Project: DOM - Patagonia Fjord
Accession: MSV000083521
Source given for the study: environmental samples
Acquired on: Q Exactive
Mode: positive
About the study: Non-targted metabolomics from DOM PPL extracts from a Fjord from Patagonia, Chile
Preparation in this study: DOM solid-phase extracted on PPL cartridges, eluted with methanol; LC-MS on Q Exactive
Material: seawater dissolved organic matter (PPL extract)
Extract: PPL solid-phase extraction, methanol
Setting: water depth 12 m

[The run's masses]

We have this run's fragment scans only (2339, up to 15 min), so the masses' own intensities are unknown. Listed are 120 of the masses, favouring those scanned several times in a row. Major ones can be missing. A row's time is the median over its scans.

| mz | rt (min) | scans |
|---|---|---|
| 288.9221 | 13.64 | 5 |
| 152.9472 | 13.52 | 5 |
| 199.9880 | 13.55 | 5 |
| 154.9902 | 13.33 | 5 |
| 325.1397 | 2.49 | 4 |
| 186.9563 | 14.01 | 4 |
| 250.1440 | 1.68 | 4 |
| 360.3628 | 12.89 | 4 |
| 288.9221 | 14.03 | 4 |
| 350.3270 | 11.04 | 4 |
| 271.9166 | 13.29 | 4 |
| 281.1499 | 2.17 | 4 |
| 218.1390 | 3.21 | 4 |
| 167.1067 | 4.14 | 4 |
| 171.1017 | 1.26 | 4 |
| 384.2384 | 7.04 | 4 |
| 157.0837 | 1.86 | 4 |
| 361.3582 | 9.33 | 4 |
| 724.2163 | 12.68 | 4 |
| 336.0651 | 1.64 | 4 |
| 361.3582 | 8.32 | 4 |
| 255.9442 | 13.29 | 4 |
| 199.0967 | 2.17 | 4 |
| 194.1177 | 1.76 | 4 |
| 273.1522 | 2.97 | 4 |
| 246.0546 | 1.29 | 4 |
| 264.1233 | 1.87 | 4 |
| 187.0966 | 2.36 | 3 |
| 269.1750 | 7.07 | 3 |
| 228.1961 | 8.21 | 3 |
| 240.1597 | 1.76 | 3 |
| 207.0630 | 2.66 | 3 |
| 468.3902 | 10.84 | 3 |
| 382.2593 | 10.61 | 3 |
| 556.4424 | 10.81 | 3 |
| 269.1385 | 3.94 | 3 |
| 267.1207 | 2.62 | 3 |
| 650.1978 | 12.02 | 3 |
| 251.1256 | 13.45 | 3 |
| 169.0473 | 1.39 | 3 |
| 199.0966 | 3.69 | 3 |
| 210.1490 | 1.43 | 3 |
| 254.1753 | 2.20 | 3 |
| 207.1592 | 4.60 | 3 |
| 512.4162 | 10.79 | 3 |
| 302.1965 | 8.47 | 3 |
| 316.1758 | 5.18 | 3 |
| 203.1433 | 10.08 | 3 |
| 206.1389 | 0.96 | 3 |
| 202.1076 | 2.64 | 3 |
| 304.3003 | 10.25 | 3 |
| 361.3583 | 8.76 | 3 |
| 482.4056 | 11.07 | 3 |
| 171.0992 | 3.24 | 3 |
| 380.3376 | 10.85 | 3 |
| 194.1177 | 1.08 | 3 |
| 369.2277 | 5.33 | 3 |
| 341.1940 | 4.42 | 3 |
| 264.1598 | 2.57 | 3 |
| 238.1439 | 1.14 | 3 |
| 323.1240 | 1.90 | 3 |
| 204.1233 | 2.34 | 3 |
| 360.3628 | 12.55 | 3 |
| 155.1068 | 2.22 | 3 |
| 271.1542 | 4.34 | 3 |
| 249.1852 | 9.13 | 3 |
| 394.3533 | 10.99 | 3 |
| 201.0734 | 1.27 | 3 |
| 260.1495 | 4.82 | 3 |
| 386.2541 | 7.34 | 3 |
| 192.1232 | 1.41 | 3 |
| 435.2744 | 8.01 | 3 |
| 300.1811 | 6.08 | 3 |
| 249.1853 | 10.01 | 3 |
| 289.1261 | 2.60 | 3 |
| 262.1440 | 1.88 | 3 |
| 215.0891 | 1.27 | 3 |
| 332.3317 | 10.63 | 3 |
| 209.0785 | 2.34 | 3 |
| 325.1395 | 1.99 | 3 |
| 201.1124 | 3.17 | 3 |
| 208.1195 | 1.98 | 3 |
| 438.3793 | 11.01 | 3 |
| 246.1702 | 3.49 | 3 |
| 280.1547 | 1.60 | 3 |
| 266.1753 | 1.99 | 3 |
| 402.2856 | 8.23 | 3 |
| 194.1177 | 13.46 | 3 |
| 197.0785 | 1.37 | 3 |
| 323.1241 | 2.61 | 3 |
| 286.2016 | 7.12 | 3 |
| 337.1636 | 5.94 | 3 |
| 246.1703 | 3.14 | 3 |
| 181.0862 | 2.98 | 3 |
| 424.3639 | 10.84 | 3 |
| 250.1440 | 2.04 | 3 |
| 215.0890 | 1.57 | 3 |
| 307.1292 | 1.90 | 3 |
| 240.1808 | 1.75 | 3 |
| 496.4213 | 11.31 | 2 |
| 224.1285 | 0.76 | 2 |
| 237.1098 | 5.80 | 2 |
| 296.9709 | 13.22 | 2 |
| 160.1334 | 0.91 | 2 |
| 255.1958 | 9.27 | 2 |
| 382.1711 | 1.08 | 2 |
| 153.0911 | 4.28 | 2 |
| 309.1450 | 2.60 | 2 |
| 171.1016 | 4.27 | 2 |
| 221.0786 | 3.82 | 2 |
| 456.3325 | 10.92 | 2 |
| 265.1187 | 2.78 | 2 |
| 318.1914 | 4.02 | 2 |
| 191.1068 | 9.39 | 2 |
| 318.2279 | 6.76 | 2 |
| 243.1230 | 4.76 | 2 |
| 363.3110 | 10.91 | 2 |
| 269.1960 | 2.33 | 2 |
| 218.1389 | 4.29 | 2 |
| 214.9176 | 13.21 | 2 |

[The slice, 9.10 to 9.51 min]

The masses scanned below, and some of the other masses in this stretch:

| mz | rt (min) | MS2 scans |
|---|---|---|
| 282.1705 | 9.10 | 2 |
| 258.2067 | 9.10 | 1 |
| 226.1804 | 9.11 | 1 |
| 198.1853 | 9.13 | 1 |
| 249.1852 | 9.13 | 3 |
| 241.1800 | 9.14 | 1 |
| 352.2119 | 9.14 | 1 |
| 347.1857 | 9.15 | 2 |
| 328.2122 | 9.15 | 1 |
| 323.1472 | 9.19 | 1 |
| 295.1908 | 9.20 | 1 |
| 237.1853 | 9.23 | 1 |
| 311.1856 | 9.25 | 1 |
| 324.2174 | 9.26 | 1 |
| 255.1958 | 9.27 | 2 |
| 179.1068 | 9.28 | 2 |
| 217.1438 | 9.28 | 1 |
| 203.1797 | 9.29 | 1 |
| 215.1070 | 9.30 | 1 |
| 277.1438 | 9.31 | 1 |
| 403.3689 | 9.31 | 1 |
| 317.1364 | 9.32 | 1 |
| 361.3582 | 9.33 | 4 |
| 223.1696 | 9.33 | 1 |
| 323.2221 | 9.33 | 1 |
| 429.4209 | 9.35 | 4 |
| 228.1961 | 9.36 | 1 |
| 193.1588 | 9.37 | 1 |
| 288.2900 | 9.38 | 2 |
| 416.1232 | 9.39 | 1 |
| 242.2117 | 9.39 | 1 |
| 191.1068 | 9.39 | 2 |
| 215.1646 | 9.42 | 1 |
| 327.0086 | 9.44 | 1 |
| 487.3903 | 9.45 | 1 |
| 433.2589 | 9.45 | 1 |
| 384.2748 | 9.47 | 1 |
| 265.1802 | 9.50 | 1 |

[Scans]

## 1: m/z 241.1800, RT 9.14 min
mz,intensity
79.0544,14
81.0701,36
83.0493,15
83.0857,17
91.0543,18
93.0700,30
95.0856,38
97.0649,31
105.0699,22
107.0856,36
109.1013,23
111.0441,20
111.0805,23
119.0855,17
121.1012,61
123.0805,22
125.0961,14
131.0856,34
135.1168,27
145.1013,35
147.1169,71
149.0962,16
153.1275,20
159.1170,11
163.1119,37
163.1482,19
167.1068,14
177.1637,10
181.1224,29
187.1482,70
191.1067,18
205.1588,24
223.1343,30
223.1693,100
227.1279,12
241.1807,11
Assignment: Likely formula C14H24O3 ([M+H]+, ion C14H25O3+).
Fragment ions: 79.0544 C6H7+; 81.0701 C6H9+; 83.0493 C5H7O+; 83.0857 C6H11+; 91.0543 C7H7+; 93.0700 C7H9+; 95.0856 C7H11+; 97.0649 C6H9O+; 105.0699 C8H9+; 107.0856 C8H11+; 109.1013 C8H13+; 111.0441 C6H7O2+; 111.0805 C7H11O+; 119.0855 C9H11+; 125.0961 C8H13O+; 131.0856 C10H11+; 135.1168 C10H15+; 145.1013 C11H13+; 147.1169 C11H15+; 153.1275 C10H17O+ (loss of C4H8O2); 159.1170 C12H15+; 163.1119 C11H15O+; 163.1482 C12H19+ (loss of C2H6O3); 167.1068 C10H15O2+ (loss of C4H10O); 177.1637 C13H21+ (loss of CH2O2 + H2O); 181.1224 C11H17O2+ (loss of C3H8O); 187.1482 C14H19+ (loss of 3 H2O); 205.1588 C14H21O+ (loss of 2 H2O); 223.1693 C14H23O2+ (loss of H2O); 241.1807 C14H25O3+ (precursor)

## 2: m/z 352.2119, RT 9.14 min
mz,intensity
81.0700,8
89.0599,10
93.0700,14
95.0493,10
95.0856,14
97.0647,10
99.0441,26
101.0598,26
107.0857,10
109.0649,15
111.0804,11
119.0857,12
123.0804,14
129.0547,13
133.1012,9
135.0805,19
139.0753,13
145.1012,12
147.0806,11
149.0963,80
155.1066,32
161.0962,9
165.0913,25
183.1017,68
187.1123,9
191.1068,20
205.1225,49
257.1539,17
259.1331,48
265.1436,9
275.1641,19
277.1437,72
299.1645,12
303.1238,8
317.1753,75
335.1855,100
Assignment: Likely formula C19H26O5 ([M+NH4]+, ion C19H30NO5+).
Fragment ions: 81.0700 C6H9+; 93.0700 C7H9+; 95.0493 C6H7O+; 95.0856 C7H11+; 97.0647 C6H9O+; 99.0441 C5H7O2+; 101.0598 C5H9O2+; 107.0857 C8H11+; 109.0649 C7H9O+; 111.0804 C7H11O+; 119.0857 C9H11+; 129.0547 C6H9O3+; 139.0753 C8H11O2+; 145.1012 C11H13+; 147.0806 C10H11O+; 155.1066 C9H15O2+; 161.0962 C11H13O+; 165.0913 C10H13O2+; 183.1017 C10H15O3+; 187.1123 C13H15O+; 191.1068 C12H15O2+; 205.1225 C13H17O2+; 257.1539 C17H21O2+; 259.1331 C16H19O3+; 265.1436 C15H21O4+ (loss of C4H9NO); 275.1641 C17H23O3+ (loss of C2H7NO2); 277.1437 C16H21O4+ (loss of C3H9NO); 299.1645 C19H23O3+ (loss of 2 H2O + NH3); 317.1753 C19H25O4+ (loss of H2O + NH3); 335.1855 C19H27O5+ (loss of NH3)

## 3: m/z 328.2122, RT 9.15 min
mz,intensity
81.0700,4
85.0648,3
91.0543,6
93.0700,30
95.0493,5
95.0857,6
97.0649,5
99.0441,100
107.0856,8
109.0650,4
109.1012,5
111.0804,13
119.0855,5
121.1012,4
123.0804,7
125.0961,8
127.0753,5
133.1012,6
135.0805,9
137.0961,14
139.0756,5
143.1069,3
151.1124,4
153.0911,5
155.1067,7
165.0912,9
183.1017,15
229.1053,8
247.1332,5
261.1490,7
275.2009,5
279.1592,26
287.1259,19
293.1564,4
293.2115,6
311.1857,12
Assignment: Likely formula C17H26O5 ([M+NH4]+, ion C17H30NO5+).
Fragment ions: 81.0700 C6H9+; 91.0543 C7H7+; 93.0700 C7H9+; 95.0493 C6H7O+; 95.0857 C7H11+; 97.0649 C6H9O+; 99.0441 C5H7O2+; 107.0856 C8H11+; 109.0650 C7H9O+; 109.1012 C8H13+; 111.0804 C7H11O+; 119.0855 C9H11+; 125.0961 C8H13O+; 127.0753 C7H11O2+; 137.0961 C9H13O+; 139.0756 C8H11O2+; 153.0911 C9H13O2+; 155.1067 C9H15O2+; 165.0912 C10H13O2+; 183.1017 C10H15O3+; 247.1332 C15H19O3+; 261.1490 C16H21O3+; 279.1592 C16H23O4+; 311.1857 C17H27O5+ (loss of NH3)

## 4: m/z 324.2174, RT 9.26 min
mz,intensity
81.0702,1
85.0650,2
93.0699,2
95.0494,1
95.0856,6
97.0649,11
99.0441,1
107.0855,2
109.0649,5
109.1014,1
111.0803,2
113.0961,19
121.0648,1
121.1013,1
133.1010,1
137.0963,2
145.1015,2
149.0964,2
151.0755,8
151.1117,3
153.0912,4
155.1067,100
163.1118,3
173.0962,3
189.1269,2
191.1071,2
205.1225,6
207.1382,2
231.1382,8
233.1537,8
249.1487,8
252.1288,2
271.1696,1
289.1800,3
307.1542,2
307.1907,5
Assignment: The ion is C18H30NO4+.
Fragment ions: 95.0856 C7H11+; 97.0649 C6H9O+; 109.0649 C7H9O+; 113.0961 C7H13O+; 151.0755 C9H11O2+; 153.0912 C9H13O2+; 155.1067 C9H15O2+; 205.1225 C13H17O2+; 231.1382 C15H19O2+; 233.1537 C15H21O2+ (loss of C3H9NO2); 249.1487 C15H21O3+ (loss of C3H9NO); 307.1907 C18H27O4+ (loss of NH3)

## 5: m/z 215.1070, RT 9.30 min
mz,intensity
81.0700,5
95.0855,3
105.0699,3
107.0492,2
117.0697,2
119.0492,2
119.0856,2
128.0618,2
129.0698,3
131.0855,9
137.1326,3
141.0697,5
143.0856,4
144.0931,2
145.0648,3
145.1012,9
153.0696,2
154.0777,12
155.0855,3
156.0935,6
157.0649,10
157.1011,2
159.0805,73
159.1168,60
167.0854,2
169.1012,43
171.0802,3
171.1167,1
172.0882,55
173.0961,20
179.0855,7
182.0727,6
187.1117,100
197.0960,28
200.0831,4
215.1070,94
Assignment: The ion is C14H15O2+.
Fragment ions: 81.0700 C6H9+; 131.0855 C10H11+ (loss of C4H4O2); 141.0697 C11H9+ (loss of C3H6O2); 145.1012 C11H13+ (loss of C3H2O2); 154.0777 C12H10+•; 157.0649 C11H9O+ (loss of C3H6O); 159.0805 C11H11O+ (loss of C3H4O); 159.1168 C12H15+ (loss of C2O2); 169.1012 C13H13+ (loss of CH2O2); 172.0882 C12H12O+•; 173.0961 C12H13O+ (loss of C2H2O); 179.0855 C14H11+ (loss of 2 H2O); 187.1117 C13H15O+ (loss of CO); 197.0960 C14H13O+ (loss of H2O); 215.1070 C14H15O2+ (precursor)

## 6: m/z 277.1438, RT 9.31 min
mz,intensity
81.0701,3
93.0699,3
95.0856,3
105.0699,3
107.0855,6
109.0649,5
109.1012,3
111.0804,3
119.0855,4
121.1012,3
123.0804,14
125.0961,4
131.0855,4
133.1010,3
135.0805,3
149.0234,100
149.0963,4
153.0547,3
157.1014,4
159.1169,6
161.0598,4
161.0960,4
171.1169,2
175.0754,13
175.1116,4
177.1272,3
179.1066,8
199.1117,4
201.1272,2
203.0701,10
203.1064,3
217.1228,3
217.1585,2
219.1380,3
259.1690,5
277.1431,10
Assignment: The ion is C16H21O4+.
Fragment ions: 107.0855 C8H11+; 109.0649 C7H9O+; 125.0961 C8H13O+; 131.0855 C10H11+; 149.0234 C8H5O3+; 157.1014 C12H13+; 159.1169 C12H15+; 175.0754 C11H11O2+; 179.1066 C11H15O2+ (loss of C5H6O2); 203.0701 C12H11O3+ (loss of C4H10O); 277.1431 C16H21O4+ (precursor)

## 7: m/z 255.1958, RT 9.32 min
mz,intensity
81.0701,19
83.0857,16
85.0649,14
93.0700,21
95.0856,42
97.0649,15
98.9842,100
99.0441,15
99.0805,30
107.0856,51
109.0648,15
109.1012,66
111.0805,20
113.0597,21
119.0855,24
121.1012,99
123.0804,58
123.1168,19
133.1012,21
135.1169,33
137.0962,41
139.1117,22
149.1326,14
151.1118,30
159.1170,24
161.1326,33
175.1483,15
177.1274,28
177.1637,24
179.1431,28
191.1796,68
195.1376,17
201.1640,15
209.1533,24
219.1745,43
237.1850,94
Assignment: Likely formula C15H26O3 ([M+H]+, ion C15H27O3+).
Fragment ions: 81.0701 C6H9+; 83.0857 C6H11+; 85.0649 C5H9O+; 93.0700 C7H9+; 95.0856 C7H11+; 97.0649 C6H9O+; 99.0441 C5H7O2+; 99.0805 C6H11O+; 107.0856 C8H11+; 109.0648 C7H9O+; 109.1012 C8H13+; 111.0805 C7H11O+; 113.0597 C6H9O2+; 119.0855 C9H11+; 123.1168 C9H15+; 135.1169 C10H15+; 137.0962 C9H13O+; 139.1117 C9H15O+; 149.1326 C11H17+; 151.1118 C10H15O+; 159.1170 C12H15+; 161.1326 C12H17+; 175.1483 C13H19+; 177.1274 C12H17O+; 177.1637 C13H21+ (loss of C2H6O3); 179.1431 C12H19O+ (loss of C3H8O2); 191.1796 C14H23+ (loss of CH2O2 + H2O); 195.1376 C12H19O2+ (loss of C3H8O); 201.1640 C15H21+ (loss of 3 H2O); 209.1533 C13H21O2+ (loss of C2H6O); 219.1745 C15H23O+ (loss of 2 H2O); 237.1850 C15H25O2+ (loss of H2O)

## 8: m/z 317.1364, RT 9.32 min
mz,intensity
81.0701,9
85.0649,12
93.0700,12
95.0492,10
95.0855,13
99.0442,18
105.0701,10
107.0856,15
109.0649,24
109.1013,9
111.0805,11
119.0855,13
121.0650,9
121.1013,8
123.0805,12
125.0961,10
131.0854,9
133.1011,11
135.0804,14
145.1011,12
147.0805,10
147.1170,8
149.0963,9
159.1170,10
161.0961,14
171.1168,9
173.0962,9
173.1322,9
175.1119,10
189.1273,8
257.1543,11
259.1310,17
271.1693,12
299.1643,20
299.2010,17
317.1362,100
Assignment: Likely formula C16H22O5 ([M+Na]+, ion C16H22NaO5+). This scan alone may not settle the call.
Fragment ions: 81.0701 C6H9+; 85.0649 C5H9O+; 93.0700 C7H9+; 95.0492 C6H7O+; 95.0855 C7H11+; 99.0442 C5H7O2+; 105.0701 C8H9+; 107.0856 C8H11+; 109.0649 C7H9O+; 109.1013 C8H13+; 111.0805 C7H11O+; 119.0855 C9H11+; 121.0650 C8H9O+; 125.0961 C8H13O+; 131.0854 C10H11+; 145.1011 C11H13+; 147.0805 C10H11O+; 147.1170 C11H15+; 159.1170 C12H15+; 161.0961 C11H13O+; 171.1168 C13H15+; 173.0962 C12H13O+; 173.1322 C13H17+; 175.1119 C12H15O+; 189.1273 C13H17O+; 259.1310 C14H20NaO3+ (loss of C2H2O2); 317.1362 C16H22NaO5+ (precursor)

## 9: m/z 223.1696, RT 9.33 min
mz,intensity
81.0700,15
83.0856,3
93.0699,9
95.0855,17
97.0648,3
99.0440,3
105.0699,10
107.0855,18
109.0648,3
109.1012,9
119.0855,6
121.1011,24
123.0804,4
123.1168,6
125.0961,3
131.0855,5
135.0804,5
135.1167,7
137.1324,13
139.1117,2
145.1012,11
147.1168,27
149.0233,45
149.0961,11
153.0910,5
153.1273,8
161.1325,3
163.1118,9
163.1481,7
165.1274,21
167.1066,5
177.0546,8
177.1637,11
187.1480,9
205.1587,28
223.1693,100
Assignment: The ion is C14H23O2+.
Fragment ions: 81.0700 C6H9+; 83.0856 C6H11+; 93.0699 C7H9+; 95.0855 C7H11+; 97.0648 C6H9O+; 99.0440 C5H7O2+; 105.0699 C8H9+; 107.0855 C8H11+; 109.0648 C7H9O+; 109.1012 C8H13+; 119.0855 C9H11+; 123.1168 C9H15+; 125.0961 C8H13O+ (loss of C6H10O); 135.1167 C10H15+ (loss of C4H8O2); 137.1324 C10H17+ (loss of C4H6O2); 139.1117 C9H15O+ (loss of C5H8O); 145.1012 C11H13+; 147.1168 C11H15+ (loss of C3H8O2); 153.0910 C9H13O2+ (loss of C5H10); 153.1273 C10H17O+ (loss of C4H6O); 161.1325 C12H17+ (loss of C2H6O2); 163.1118 C11H15O+ (loss of C3H8O); 163.1481 C12H19+ (loss of C2H4O2); 165.1274 C11H17O+ (loss of C3H6O); 167.1066 C10H15O2+ (loss of C4H8); 177.1637 C13H21+ (loss of CH2O2); 187.1480 C14H19+ (loss of 2 H2O); 205.1587 C14H21O+ (loss of H2O); 223.1693 C14H23O2+ (precursor)

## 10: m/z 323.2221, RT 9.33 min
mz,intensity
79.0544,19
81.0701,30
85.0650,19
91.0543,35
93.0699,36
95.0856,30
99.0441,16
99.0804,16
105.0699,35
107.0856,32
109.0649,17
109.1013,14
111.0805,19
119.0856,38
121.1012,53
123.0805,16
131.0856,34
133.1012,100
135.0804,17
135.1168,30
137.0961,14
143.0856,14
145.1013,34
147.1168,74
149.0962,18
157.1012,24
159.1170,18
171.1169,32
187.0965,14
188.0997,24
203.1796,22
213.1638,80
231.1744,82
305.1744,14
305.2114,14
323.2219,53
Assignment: The ion is C19H31O4+.
Fragment ions: 79.0544 C6H7+; 81.0701 C6H9+; 85.0650 C5H9O+; 91.0543 C7H7+; 93.0699 C7H9+; 95.0856 C7H11+; 99.0441 C5H7O2+; 99.0804 C6H11O+; 105.0699 C8H9+; 107.0856 C8H11+; 109.0649 C7H9O+; 109.1013 C8H13+; 111.0805 C7H11O+; 119.0856 C9H11+; 131.0856 C10H11+; 135.1168 C10H15+; 137.0961 C9H13O+; 143.0856 C11H11+; 145.1013 C11H13+; 147.1168 C11H15+; 157.1012 C12H13+; 159.1170 C12H15+; 171.1169 C13H15+; 187.0965 C9H15O4+; 203.1796 C15H23+; 213.1638 C16H21+; 231.1744 C16H23O+ (loss of C3H8O3); 305.2114 C19H29O3+ (loss of H2O); 323.2219 C19H31O4+ (precursor)

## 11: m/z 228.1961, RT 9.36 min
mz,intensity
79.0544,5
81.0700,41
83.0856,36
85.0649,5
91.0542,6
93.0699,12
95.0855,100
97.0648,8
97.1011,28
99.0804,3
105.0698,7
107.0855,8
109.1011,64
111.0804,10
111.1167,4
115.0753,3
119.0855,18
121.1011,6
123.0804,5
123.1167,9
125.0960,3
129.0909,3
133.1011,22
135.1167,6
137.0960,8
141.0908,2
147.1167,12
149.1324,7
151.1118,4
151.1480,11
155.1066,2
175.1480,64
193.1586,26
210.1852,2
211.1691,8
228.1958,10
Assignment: The ion is C13H26NO2+. Class: Fatty Acyls.
Fragment ions: 79.0544 C6H7+; 81.0700 C6H9+; 83.0856 C6H11+; 85.0649 C5H9O+; 91.0542 C7H7+; 93.0699 C7H9+; 95.0855 C7H11+; 97.0648 C6H9O+; 97.1011 C7H13+; 105.0698 C8H9+; 107.0855 C8H11+; 109.1011 C8H13+; 111.0804 C7H11O+; 111.1167 C8H15+; 119.0855 C9H11+; 123.1167 C9H15+; 135.1167 C10H15+; 147.1167 C11H15+; 149.1324 C11H17+; 151.1480 C11H19+ (loss of C2H7NO2); 175.1480 C13H19+ (loss of 2 H2O + NH3); 193.1586 C13H21O+ (loss of H2O + NH3); 211.1691 C13H23O2+ (loss of NH3); 228.1958 C13H26NO2+ (precursor)

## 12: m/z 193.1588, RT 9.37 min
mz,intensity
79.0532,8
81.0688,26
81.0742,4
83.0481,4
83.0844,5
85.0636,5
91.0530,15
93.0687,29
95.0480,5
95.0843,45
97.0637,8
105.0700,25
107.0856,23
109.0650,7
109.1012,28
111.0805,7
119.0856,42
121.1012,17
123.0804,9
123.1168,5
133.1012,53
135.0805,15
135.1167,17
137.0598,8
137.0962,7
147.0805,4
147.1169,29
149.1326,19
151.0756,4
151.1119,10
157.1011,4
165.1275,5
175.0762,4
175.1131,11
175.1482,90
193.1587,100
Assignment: The ion is C13H21O+. Possibly formed in the source.
Fragment ions: 105.0700 C8H9+ (loss of C5H12O); 107.0856 C8H11+ (loss of C5H10O); 109.0650 C7H9O+ (loss of C6H12); 109.1012 C8H13+ (loss of C5H8O); 111.0805 C7H11O+ (loss of C6H10); 119.0856 C9H11+ (loss of C4H10O); 123.1168 C9H15+ (loss of C4H6O); 135.1167 C10H15+ (loss of C3H6O); 137.0962 C9H13O+ (loss of C4H8); 147.1169 C11H15+ (loss of C2H6O); 149.1326 C11H17+ (loss of C2H4O); 151.1119 C10H15O+ (loss of C3H6); 165.1275 C11H17O+ (loss of C2H4); 175.1482 C13H19+ (loss of H2O); 193.1587 C13H21O+ (precursor)

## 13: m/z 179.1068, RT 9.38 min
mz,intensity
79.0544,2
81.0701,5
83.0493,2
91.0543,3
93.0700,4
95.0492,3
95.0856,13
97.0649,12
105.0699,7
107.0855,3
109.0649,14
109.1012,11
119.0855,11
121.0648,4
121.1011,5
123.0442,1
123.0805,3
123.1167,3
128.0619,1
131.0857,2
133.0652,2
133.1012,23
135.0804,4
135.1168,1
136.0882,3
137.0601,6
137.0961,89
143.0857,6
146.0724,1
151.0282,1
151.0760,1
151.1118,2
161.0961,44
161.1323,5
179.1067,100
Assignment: The ion is C11H15O2+. Class: Organooxygen compounds.
Fragment ions: 81.0701 C6H9+ (loss of C5H6O2); 93.0700 C7H9+ (loss of C4H6O2); 95.0856 C7H11+ (loss of C4H4O2); 97.0649 C6H9O+ (loss of C5H6O); 105.0699 C8H9+ (loss of C3H6O2); 109.0649 C7H9O+ (loss of C4H6O); 109.1012 C8H13+ (loss of C3H2O2); 119.0855 C9H11+ (loss of C2H4O2); 121.0648 C8H9O+ (loss of C3H6O); 137.0601 C8H9O2+ (loss of C3H6); 137.0961 C9H13O+ (loss of C2H2O); 143.0857 C11H11+ (loss of 2 H2O); 161.0961 C11H13O+ (loss of H2O); 179.1067 C11H15O2+ (precursor)

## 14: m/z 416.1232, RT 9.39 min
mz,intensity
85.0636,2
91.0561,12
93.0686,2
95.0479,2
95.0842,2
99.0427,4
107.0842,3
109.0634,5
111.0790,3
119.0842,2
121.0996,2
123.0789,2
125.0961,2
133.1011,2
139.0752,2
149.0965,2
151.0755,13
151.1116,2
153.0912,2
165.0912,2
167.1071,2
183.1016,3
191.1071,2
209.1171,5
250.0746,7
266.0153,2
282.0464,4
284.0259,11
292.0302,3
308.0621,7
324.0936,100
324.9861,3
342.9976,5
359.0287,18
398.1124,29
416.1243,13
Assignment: Precursor loses H2O to 398.1124. By mass alone: 151.0755 C9H11O2+.

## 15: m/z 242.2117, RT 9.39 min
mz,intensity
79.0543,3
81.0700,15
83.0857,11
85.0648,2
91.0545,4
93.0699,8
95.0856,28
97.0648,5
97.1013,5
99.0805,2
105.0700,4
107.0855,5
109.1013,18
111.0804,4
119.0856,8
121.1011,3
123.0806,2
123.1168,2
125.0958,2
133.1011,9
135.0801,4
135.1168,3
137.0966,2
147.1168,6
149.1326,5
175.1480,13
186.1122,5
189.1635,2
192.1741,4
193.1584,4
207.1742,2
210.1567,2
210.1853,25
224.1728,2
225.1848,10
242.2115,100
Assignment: The ion is C14H28NO2+.
Fragment ions: 79.0543 C6H7+; 81.0700 C6H9+; 83.0857 C6H11+; 85.0648 C5H9O+; 91.0545 C7H7+; 93.0699 C7H9+; 95.0856 C7H11+; 97.0648 C6H9O+; 97.1013 C7H13+; 99.0805 C6H11O+; 105.0700 C8H9+; 107.0855 C8H11+; 109.1013 C8H13+; 111.0804 C7H11O+; 119.0856 C9H11+; 123.1168 C9H15+; 125.0958 C8H13O+; 147.1168 C11H15+; 149.1326 C11H17+; 175.1480 C13H19+; 189.1635 C14H21+ (loss of 2 H2O + NH3); 192.1741 C13H22N+; 193.1584 C13H21O+; 207.1742 C14H23O+ (loss of H2O + NH3); 210.1853 C13H24NO+ (loss of CH4O); 225.1848 C14H25O2+ (loss of NH3); 242.2115 C14H28NO2+ (precursor)

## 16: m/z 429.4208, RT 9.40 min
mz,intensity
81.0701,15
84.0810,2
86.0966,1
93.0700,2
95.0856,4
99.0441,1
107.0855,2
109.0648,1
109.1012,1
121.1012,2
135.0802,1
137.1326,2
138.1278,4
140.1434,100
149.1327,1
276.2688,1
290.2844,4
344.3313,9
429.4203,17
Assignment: The ion is C29H53N2+.
Fragment ions: 81.0701 C6H9+; 95.0856 C7H11+; 140.1434 C9H18N+; 290.2844 C20H36N+; 344.3313 C24H42N+ (loss of C5H11N); 429.4203 C29H53N2+ (precursor)

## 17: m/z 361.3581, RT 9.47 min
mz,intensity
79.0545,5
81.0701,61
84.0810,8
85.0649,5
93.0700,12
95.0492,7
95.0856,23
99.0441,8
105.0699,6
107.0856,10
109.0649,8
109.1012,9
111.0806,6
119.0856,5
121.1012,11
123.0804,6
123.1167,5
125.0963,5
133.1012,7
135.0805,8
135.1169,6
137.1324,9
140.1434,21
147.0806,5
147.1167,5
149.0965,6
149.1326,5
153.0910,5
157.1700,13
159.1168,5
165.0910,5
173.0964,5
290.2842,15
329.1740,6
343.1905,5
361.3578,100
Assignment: Likely formula C24H44N2 ([M+H]+, ion C24H45N2+).
Chance of each structure for C24H44N2 [M+H]+: CC(C)=CCCC(C)=CCCC(C)=CCN(CC=C(C)C)CCCCN (in silico) 21%; none of these 79%
Fragment ions: 79.0545 C6H7+; 81.0701 C6H9+; 84.0810 C5H10N+; 93.0700 C7H9+; 95.0856 C7H11+; 105.0699 C8H9+; 107.0856 C8H11+; 109.1012 C8H13+; 119.0856 C9H11+; 123.1167 C9H15+; 135.1169 C10H15+; 137.1324 C10H17+; 140.1434 C9H18N+; 147.1167 C11H15+; 149.1326 C11H17+; 157.1700 C9H21N2+; 159.1168 C12H15+; 290.2842 C20H36N+ (loss of C4H9N); 361.3578 C24H45N2+ (precursor)

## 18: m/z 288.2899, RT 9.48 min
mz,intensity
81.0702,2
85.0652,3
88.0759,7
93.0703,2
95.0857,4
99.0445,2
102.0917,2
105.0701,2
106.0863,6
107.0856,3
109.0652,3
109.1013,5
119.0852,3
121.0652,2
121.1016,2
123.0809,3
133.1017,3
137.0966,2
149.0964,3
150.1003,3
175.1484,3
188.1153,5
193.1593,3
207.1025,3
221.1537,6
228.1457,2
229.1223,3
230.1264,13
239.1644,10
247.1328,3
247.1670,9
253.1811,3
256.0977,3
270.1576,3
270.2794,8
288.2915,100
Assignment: Best ion formula, uncertain: C17H38NO2+.

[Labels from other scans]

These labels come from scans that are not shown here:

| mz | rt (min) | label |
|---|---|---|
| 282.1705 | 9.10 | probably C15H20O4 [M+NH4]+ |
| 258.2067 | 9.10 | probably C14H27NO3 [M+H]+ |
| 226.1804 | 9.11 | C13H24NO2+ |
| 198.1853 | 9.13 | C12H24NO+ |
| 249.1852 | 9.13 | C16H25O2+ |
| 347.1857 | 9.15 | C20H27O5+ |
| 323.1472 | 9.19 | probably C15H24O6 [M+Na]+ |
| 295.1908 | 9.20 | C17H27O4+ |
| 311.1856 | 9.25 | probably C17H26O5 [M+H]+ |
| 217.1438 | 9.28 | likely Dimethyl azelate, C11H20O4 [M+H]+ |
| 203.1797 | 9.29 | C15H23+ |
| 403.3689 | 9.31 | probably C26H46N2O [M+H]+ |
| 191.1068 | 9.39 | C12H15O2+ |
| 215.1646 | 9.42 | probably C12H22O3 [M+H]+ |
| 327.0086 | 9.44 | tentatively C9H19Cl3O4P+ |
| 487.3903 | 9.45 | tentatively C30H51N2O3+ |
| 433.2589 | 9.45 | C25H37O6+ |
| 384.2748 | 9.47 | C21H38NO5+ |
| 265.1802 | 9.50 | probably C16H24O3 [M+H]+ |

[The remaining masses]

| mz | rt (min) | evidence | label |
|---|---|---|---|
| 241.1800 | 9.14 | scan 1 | probably C14H24O3 [M+H]+ |
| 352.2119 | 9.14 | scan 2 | probably C19H26O5 [M+NH4]+ |
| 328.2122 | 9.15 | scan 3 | probably C17H26O5 [M+NH4]+ |
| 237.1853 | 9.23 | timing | probably [M+H-H2O]+ of the molecule that gives 255.1958 (C15H26O3) |
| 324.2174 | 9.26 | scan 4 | C18H30NO4+ |
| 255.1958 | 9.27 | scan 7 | probably C15H26O3 [M+H]+ |
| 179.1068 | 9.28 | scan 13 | C11H15O2+ |
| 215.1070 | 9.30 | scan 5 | C14H15O2+ |
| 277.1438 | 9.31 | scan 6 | C16H21O4+ |
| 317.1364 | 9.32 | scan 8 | probably C16H22O5 [M+Na]+ |
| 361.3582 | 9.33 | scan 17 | probably C24H44N2 [M+H]+ |
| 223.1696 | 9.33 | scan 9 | C14H23O2+ |
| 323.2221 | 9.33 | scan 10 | C19H31O4+ |
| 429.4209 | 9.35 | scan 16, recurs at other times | C29H53N2+ (perhaps background, or a peak's tail) |
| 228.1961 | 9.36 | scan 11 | C13H26NO2+ |
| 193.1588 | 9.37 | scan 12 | C13H21O+ |
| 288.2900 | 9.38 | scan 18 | tentatively C17H38NO2+ |
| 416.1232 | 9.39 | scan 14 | unassigned |
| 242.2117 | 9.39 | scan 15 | C14H28NO2+ |

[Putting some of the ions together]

- At 9.27 min, 2 masses probably come from one molecule, C15H26O3: 255.1958 [M+H]+ and 237.1853 [M+H-H2O]+.